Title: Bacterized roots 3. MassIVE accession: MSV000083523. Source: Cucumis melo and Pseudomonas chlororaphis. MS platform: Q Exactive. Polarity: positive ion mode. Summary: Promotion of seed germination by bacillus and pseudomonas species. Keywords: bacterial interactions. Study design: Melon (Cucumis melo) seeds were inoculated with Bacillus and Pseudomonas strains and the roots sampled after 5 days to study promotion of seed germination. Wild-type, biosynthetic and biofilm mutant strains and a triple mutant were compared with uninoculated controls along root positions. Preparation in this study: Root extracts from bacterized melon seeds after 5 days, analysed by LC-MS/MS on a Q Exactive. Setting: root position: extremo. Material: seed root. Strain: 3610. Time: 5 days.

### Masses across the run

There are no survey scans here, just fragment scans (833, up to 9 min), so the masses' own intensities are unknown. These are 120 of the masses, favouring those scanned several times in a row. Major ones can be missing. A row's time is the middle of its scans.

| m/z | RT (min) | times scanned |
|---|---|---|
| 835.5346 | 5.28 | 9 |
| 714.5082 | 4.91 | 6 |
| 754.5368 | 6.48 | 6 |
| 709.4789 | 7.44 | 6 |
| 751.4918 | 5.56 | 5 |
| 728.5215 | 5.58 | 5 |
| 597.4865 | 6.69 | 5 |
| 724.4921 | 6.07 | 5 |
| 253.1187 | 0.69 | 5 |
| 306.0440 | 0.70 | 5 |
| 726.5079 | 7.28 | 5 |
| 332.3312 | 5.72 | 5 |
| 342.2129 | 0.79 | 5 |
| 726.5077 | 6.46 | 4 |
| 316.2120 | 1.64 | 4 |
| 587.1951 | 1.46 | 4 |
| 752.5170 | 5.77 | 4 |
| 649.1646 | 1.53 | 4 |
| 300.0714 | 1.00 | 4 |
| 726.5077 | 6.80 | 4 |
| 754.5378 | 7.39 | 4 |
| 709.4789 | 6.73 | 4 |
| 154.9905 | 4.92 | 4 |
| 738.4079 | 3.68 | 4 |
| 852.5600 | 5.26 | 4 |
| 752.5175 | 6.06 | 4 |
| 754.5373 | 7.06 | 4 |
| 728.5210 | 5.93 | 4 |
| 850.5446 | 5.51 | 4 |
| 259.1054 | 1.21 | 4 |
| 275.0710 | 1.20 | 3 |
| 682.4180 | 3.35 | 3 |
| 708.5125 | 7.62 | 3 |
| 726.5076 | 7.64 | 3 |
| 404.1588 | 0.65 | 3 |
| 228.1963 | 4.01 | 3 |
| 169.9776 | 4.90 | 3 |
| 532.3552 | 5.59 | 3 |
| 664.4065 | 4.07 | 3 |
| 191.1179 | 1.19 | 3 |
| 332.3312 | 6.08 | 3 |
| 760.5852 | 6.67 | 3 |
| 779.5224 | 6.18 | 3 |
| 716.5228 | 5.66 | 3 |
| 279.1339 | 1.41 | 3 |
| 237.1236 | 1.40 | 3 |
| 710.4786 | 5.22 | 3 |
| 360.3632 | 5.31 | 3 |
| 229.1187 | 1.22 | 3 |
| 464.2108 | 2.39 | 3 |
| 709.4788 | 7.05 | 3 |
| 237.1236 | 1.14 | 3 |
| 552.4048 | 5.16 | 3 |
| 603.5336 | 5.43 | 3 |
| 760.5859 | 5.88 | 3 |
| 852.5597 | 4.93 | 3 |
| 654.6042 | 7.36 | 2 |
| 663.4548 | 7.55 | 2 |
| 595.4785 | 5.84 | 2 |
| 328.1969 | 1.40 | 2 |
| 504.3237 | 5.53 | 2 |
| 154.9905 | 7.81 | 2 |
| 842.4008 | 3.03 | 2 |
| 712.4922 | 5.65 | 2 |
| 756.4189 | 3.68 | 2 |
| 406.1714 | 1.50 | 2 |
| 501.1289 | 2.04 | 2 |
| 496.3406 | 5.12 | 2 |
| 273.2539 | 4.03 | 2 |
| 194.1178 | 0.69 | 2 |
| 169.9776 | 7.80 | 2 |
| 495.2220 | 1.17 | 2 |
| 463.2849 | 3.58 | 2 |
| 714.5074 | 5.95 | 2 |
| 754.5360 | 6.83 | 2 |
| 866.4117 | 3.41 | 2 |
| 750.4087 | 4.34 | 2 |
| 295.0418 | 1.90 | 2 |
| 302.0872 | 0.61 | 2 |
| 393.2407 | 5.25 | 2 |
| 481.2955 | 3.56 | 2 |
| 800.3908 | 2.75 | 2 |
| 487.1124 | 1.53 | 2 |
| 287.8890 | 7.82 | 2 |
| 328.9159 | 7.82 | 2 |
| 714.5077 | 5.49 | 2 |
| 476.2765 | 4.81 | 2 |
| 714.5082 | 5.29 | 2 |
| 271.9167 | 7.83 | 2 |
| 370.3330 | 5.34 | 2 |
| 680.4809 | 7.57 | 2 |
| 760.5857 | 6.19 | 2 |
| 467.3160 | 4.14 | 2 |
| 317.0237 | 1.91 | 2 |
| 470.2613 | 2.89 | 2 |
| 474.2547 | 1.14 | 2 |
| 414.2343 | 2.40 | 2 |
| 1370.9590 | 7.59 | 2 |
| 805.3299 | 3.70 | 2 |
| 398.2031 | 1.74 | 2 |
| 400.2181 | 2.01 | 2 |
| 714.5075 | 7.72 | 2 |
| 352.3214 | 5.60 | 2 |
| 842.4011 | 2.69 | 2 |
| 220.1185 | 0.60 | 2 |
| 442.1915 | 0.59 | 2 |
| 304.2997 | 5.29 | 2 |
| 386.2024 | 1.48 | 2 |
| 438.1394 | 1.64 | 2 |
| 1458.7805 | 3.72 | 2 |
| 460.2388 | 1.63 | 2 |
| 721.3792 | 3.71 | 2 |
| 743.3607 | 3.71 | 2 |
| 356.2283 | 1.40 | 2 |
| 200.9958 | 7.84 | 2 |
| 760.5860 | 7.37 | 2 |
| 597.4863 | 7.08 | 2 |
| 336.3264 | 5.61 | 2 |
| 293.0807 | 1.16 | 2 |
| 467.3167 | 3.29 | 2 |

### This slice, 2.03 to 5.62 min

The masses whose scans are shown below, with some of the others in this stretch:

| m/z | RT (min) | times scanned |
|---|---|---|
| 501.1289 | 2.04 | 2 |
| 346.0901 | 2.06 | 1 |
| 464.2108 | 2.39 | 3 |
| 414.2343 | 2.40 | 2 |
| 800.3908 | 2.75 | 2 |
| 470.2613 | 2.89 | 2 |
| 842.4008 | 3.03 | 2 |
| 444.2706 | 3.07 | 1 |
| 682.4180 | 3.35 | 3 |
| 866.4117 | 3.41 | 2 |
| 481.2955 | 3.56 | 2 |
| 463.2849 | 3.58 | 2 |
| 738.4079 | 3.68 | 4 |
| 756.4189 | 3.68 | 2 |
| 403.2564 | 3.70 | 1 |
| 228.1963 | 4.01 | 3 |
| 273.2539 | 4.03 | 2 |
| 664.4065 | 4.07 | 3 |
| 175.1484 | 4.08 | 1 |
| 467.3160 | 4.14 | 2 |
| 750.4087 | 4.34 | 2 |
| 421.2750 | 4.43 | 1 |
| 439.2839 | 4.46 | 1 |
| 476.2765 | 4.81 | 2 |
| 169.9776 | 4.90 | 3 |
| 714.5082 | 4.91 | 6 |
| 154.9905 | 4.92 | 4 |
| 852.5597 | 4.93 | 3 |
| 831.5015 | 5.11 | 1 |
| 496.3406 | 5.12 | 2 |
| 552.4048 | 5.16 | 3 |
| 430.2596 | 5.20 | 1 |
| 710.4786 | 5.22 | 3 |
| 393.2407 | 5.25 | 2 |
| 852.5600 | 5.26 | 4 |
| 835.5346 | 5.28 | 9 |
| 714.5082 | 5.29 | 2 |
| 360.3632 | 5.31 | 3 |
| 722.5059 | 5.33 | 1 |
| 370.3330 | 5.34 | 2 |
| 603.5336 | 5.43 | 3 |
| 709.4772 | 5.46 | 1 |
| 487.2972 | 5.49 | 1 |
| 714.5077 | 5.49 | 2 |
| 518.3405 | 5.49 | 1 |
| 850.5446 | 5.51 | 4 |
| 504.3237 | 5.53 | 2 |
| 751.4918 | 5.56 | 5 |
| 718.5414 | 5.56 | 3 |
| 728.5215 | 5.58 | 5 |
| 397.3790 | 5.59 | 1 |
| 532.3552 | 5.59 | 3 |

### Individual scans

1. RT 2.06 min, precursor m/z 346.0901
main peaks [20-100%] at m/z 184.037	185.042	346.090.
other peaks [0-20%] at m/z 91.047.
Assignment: Tentative composition C15H17NNaO7+. (p = 0.59).
Annotated peaks: 346.090 = precursor | 185.042 = C6H10NaO5+ | 184.037 = C9H7NNaO2+

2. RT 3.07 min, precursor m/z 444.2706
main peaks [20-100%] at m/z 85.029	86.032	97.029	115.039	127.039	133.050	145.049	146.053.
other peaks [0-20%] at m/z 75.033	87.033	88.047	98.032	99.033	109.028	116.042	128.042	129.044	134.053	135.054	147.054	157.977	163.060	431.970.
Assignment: Fragments with one fitting formula: 127.039 C6H7O3+, 115.039 C5H7O3+, 97.029 C5H5O2+, 85.029 C4H5O2+. No formula scored well. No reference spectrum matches.

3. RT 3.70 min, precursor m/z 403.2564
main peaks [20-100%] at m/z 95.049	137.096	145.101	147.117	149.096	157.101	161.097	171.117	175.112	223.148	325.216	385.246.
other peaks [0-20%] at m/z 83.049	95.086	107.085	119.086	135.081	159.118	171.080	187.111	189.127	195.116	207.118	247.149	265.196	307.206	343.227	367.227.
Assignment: Neutral losses: H2O to 385.246. Tentative formulas, best first: C18H35N4O6+, score 0.57. The first would be C18H34N4O6 as [M+H]+. Assuming C18H35N4O6+: assigned product ions: 385.246 C18H33N4O5+, 207.118 C16H15+, 195.116 C15H15+, 189.127 C13H17O+, 175.112 C12H15O+, 171.117 C13H15+, 171.080 C12H11O+, 161.097 C11H13O+, 159.118 C12H15+, 157.101 C12H13+, 149.096 C10H13O+, 147.117 C11H15+, 145.101 C11H13+, 137.096 C9H13O+, 135.081 C9H11O+, 119.086 C9H11+, 107.085 C8H11+, 95.086 C7H11+, 95.049 C6H7O+, 83.049 C5H7O+. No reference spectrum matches.

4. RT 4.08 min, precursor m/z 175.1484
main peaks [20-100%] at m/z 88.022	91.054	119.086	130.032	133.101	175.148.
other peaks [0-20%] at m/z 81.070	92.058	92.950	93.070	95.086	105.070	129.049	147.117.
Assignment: Ion formula C13H19+; adduct and structure open. This ion alone may not settle the call. (p = 0.97).
Annotated peaks: 175.148 = precursor | 147.117 = C11H15+ | 133.101 = C10H13+ | 119.086 = C9H11+ | 105.070 = C8H9+ | 95.086 = C7H11+ | 93.070 = C7H9+ | 91.054 = C7H7+ | 81.070 = C6H9+

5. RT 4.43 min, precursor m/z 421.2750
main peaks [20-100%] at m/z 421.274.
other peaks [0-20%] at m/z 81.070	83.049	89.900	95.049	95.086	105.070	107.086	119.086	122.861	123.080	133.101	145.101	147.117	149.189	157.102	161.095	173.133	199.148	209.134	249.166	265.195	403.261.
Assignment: Tentative composition C28H37O3+. (p = 0.81).
Annotated peaks: 421.274 = precursor | 265.195 = C20H25+ | 199.148 = C15H19+ | 173.133 = C13H17+ | 157.102 = C12H13+ | 147.117 = C11H15+ | 145.101 = C11H13+ | 133.101 = C10H13+ | 123.080 = C8H11O+ | 119.086 = C9H11+ | 107.086 = C8H11+ | 105.070 = C8H9+ | 95.086 = C7H11+ | 95.049 = C6H7O+ | 83.049 = C5H7O+ | 81.070 = C6H9+

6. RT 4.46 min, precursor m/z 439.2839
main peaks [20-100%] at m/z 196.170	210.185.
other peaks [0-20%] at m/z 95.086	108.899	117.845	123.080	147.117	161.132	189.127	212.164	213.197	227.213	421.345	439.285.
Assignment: Ion formula C28H39O4+; adduct and structure open. This scan alone may not settle the call. Some main peaks are unassigned, so the spectrum may be mixed.

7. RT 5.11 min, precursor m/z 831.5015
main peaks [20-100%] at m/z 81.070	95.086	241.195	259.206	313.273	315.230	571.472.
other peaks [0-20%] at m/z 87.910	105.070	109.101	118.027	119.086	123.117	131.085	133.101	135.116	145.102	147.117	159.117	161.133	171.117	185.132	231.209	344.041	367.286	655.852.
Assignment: Fragments with one fitting formula: 171.117 C13H15+, 161.133 C12H17+, 159.117 C12H15+, 147.117 C11H15+, 145.102 C11H13+, 133.101 C10H13+, 131.085 C10H11+, 123.117 C9H15+, 119.086 C9H11+, 109.101 C8H13+, 105.070 C8H9+, 95.086 C7H11+, 81.070 C6H9+. No formula scored well. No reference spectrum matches.

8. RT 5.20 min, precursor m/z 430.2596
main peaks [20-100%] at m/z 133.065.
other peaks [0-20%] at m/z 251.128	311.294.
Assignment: Tentative formulas, best first: C25H36NO5+, score 0.50. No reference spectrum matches.

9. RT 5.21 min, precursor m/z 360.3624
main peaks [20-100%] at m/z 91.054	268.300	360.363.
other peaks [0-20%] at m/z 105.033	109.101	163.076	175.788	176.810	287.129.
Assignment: [M]+ of C25H46N; a weak lead is Cetalkonium, CCCCCCCCCCCCCCCC[N+](C)(C)Cc1ccccc1 or something close to it. (p = 0.66).
Annotated peaks: 360.363 = precursor | 268.300 = C18H38N+ | 91.054 = C7H7+

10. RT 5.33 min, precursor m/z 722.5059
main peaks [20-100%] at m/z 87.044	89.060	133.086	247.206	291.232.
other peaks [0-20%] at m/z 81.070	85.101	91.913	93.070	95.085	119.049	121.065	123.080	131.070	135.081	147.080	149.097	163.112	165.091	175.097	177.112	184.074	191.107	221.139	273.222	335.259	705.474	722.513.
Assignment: [M+NH4]+ of C37H68O12; a weak lead is CCCCCCCCCc1ccc(OCCOCCOCCOCCOCCOCCOCCOCCOCCOCCOCCO)cc1 or something close to it. (p = 0.52).
Annotated peaks: 722.513 = precursor | 335.259 = C21H35O3+ | 291.232 = C19H31O2+ | 247.206 = C17H27O+ | 177.112 = C8H17O4+ | 165.091 = C10H13O2+ | 163.112 = C11H15O+ | 147.080 = C10H11O+ | 133.086 = C6H13O3+ | 131.070 = C6H11O3+ | 121.065 = C8H9O+ | 89.060 = C4H9O2+ | 87.044 = C4H7O2+ | 85.101 = C6H13+
Structure candidates for C37H68O12 [M+NH4]+, most likely first: CCCCCCCCCc1ccc(OCCOCCOCCOCCOCCOCCOCCOCCOCCOCCOCCO)cc1, p=0.37 | CCCCCCC(C)(C)c1ccc(OCCOCCOCCOCCOCCOCCOCCOCCOCCOCCOCCO)cc1, p=0.11 | CCC(C)CCC(CC)c1ccc(OCCOCCOCCOCCOCCOCCOCCOCCOCCOCCOCCO)cc1, p=0.06 | other, p=0.46

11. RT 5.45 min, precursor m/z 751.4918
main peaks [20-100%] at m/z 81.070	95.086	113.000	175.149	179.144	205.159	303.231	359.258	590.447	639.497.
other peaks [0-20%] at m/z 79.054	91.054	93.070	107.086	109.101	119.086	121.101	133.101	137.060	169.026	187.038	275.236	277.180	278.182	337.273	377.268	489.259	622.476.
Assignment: Fragments with one fitting formula: 133.101 C10H13+, 121.101 C9H13+, 119.086 C9H11+, 109.101 C8H13+, 107.086 C8H11+, 95.086 C7H11+, 93.070 C7H9+, 91.054 C7H7+, 81.070 C6H9+, 79.054 C6H7+. Tentative formulas, best first: C42H72O9P+, score 0.44. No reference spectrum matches.

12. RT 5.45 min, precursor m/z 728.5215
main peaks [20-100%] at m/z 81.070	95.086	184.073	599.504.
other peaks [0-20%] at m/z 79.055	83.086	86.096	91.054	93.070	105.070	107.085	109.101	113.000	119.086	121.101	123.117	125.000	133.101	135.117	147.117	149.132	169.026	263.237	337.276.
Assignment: Tentative composition C40H75NO8P+. (p = 0.58).
Annotated peaks: 599.504 = C39H67O4+ | 263.237 = C18H31O+ | 184.073 = C5H15NO4P+ | 169.026 = C4H10O5P+ | 135.117 = C10H15+ | 123.117 = C9H15+ | 121.101 = C9H13+ | 109.101 = C8H13+ | 107.085 = C8H11+ | 95.086 = C7H11+ | 93.070 = C7H9+ | 86.096 = C5H12N+ | 81.070 = C6H9+ | 79.055 = C6H7+

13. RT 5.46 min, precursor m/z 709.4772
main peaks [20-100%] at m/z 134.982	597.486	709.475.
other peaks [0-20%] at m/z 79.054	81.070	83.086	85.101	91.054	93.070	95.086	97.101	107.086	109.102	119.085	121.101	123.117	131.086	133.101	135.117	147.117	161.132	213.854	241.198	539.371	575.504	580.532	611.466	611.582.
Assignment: C38H71NaO8P+; most likely C38H71O8P as [M+Na]+. No structure assigned. (p = 0.98). Likely class: Glycerophospholipids.
Annotated peaks: 709.475 = precursor | 147.117 = C11H15+ | 134.982 = CH5NaO4P+ | 109.102 = C8H13+ | 97.101 = C7H13+ | 95.086 = C7H11+ | 83.086 = C6H11+ | 81.070 = C6H9+

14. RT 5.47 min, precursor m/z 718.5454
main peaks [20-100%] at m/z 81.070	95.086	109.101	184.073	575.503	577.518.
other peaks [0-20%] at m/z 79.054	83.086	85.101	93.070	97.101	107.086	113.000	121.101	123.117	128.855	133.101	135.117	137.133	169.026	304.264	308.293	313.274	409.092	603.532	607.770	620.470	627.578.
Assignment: Fragments with one fitting formula: 123.117 C9H15+, 121.101 C9H13+, 109.101 C8H13+, 97.101 C7H13+, 95.086 C7H11+, 93.070 C7H9+, 85.101 C6H13+, 83.086 C6H11+, 81.070 C6H9+, 79.054 C6H7+. Tentative formulas, best first: C39H76NO10+, score 0.27. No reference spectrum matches.

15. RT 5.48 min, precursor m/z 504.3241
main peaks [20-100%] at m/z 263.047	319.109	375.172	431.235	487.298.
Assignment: [M+NH4]+ of C29H43O4P; best candidate, uncertain: CC(C)(C)c1cc2c(c(C(C)(C)C)c1)OP(=O)(O)Oc1c(cc(C(C)(C)C)cc1C(C)(C)C)C2. (p = 0.63).
Annotated peaks: 487.298 = C29H44O4P+ | 431.235 = C25H36O4P+ | 375.172 = C21H28O4P+ | 319.109 = C17H20O4P+ | 263.047 = C13H12O4P+
Structure candidates for C29H43O4P [M+NH4]+, most likely first: CC(C)(C)c1cc2c(c(C(C)(C)C)c1)OP(=O)(O)Oc1c(cc(C(C)(C)C)cc1C(C)(C)C)C2, p=0.63 | other, p=0.37

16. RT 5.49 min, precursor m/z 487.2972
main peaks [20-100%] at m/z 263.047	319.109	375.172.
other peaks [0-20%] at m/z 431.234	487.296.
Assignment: Elutes with scan 15, and the two masses fit one molecule, C29H43O4P, as [M+NH4]+ there and [M+H]+ here. [M+H]+ of C29H43O4P; best candidate, uncertain: CC(C)(C)c1cc2c(c(C(C)(C)C)c1)OP(=O)(O)Oc1c(cc(C(C)(C)C)cc1C(C)(C)C)C2. (p = 0.54).
Annotated peaks: 487.296 = precursor | 431.234 = C25H36O4P+ | 375.172 = C21H28O4P+ | 319.109 = C17H20O4P+ | 263.047 = C13H12O4P+
Structure candidates for C29H43O4P [M+H]+, most likely first: CC(C)(C)c1cc2c(c(C(C)(C)C)c1)OP(=O)(O)Oc1c(cc(C(C)(C)C)cc1C(C)(C)C)C2, p=0.54 | CC(C)(C)c1ccc2c(C(C)(C)C)c1Cc1c(C(C)(C)C)ccc(c1C(C)(C)C)OP(=O)(O)O2, p=0.04 | COP1(=O)Oc2c(cc(C(C)(C)C)cc2C(C)(C)C)-c2cc(C(C)(C)C)cc(C(C)(C)C)c2O1, p=0.04 | CC(C)(C)c1cc2c(c(C(C)(C)C)c1)Cc1c(cc(C(C)(C)C)cc1C(C)(C)C)OP(=O)(O)O2, p=0.04 | other, p=0.34

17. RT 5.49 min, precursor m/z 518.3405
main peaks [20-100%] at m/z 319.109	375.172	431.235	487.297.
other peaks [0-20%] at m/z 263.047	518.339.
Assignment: Neutral losses: CH5N to 487.297. Tentative formulas, best first: C30H49NO4P+, score 0.36. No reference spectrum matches.

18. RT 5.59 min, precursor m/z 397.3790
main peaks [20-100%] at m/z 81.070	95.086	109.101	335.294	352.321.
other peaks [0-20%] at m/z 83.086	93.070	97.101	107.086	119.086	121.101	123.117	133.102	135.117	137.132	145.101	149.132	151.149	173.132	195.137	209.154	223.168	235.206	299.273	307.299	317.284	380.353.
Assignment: Neutral losses: C2H7N to 352.321. Tentative formulas, best first: C24H49N2O2+, score 0.83. The first would be C24H48N2O2 as [M+H]+. Assuming C24H49N2O2+: assigned ions: 380.353 C24H46NO2+, 352.321 C22H42NO2+, 307.299 C21H39O+, 151.149 C11H19+, 149.132 C11H17+, 137.132 C10H17+, 135.117 C10H15+, 123.117 C9H15+, 121.101 C9H13+, 119.086 C9H11+, 109.101 C8H13+, 97.101 C7H13+, 95.086 C7H11+, 83.086 C6H11+, 81.070 C6H9+. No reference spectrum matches.

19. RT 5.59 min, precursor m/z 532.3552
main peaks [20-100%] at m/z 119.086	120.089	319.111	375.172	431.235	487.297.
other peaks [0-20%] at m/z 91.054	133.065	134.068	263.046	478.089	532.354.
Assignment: Neutral losses: C2H7N to 487.297. Fragments with one fitting formula: 119.086 C9H11+. No formula scored well. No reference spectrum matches.

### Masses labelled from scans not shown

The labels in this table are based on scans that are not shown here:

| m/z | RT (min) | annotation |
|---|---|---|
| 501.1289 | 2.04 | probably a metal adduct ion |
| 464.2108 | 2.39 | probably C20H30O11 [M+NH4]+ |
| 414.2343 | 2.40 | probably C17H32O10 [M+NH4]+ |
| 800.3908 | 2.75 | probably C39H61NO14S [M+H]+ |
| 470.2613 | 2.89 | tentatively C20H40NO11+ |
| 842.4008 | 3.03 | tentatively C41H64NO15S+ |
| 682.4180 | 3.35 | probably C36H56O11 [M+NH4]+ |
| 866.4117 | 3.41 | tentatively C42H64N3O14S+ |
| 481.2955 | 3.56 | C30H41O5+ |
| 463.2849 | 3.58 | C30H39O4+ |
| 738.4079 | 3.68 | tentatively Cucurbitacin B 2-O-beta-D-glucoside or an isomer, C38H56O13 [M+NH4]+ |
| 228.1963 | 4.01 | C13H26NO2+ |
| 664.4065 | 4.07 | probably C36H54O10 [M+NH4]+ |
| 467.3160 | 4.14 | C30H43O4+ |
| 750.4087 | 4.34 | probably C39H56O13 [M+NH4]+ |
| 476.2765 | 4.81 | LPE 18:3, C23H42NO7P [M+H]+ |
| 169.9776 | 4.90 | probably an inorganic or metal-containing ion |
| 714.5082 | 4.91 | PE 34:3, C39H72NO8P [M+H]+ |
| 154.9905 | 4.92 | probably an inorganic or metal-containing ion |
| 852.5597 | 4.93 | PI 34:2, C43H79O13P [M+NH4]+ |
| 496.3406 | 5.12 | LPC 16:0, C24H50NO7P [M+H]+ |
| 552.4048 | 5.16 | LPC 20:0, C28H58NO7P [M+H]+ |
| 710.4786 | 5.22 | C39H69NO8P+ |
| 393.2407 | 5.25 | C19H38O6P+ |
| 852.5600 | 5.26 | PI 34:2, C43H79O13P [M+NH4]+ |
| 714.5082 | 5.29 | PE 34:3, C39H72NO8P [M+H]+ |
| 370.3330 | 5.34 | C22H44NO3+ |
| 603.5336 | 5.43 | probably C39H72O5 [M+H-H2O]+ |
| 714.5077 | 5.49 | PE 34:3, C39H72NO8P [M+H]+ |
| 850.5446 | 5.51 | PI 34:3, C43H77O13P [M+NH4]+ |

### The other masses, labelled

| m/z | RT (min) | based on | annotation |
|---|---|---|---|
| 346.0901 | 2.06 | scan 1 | tentatively C15H17NNaO7+ |
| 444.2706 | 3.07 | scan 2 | unknown |
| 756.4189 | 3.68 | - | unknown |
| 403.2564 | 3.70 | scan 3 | unknown |
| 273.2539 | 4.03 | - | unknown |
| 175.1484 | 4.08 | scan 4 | probably C13H19+ |
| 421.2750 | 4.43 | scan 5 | tentatively C28H37O3+ |
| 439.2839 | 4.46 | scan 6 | probably C28H39O4+ (the spectrum may be mixed) |
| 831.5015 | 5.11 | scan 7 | unknown |
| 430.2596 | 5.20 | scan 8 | unknown |
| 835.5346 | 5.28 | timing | probably [M+H]+ of the molecule that gives 852.5600 (PI 34:2) |
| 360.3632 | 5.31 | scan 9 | tentatively Cetalkonium or an isomer, C25H46N [M]+, usually a lab contaminant |
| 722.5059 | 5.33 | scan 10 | tentatively CCCCCCCCCc1ccc(OCCOCCOCCOCCOCCOCCOCCOCCOCCOCCOCCO)cc1 or an isomer, C37H68O12 [M+NH4]+, usually a lab contaminant |
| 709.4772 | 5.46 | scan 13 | probably C38H71O8P [M+Na]+ |
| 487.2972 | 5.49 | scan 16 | tentatively CC(C)(C)c1cc2c(c(C(C)(C)C)c1)OP(=O)(O)Oc1c(cc(C(C)(C)C)cc1C(C)(C)C)C2, C29H43O4P [M+H]+, usually a lab contaminant |
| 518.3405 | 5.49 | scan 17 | unknown |
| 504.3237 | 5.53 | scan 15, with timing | probably [M+NH4]+ of the molecule that gives 487.2972 (C29H43O4P), usually a lab contaminant |
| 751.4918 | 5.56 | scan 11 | unknown |
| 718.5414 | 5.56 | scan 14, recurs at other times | unknown (perhaps background, or a peak's tail) |
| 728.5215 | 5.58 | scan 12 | tentatively C40H75NO8P+ |
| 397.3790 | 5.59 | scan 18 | unknown |
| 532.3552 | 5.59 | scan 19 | unknown |

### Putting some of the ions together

- At 5.26 min, 2 masses probably come from one molecule, PI 34:2 (C43H79O13P): 852.5600 [M+NH4]+ and 835.5346 [M+H]+.
- At 5.49 min, 2 masses probably come from one molecule, tentatively CC(C)(C)c1cc2c(c(C(C)(C)C)c1)OP(=O)(O)Oc1c(cc(C(C)(C)C)cc1C(C)(C)C)C2 (C29H43O4P), usually a lab contaminant: 487.2972 [M+H]+ and 504.3237 [M+NH4]+.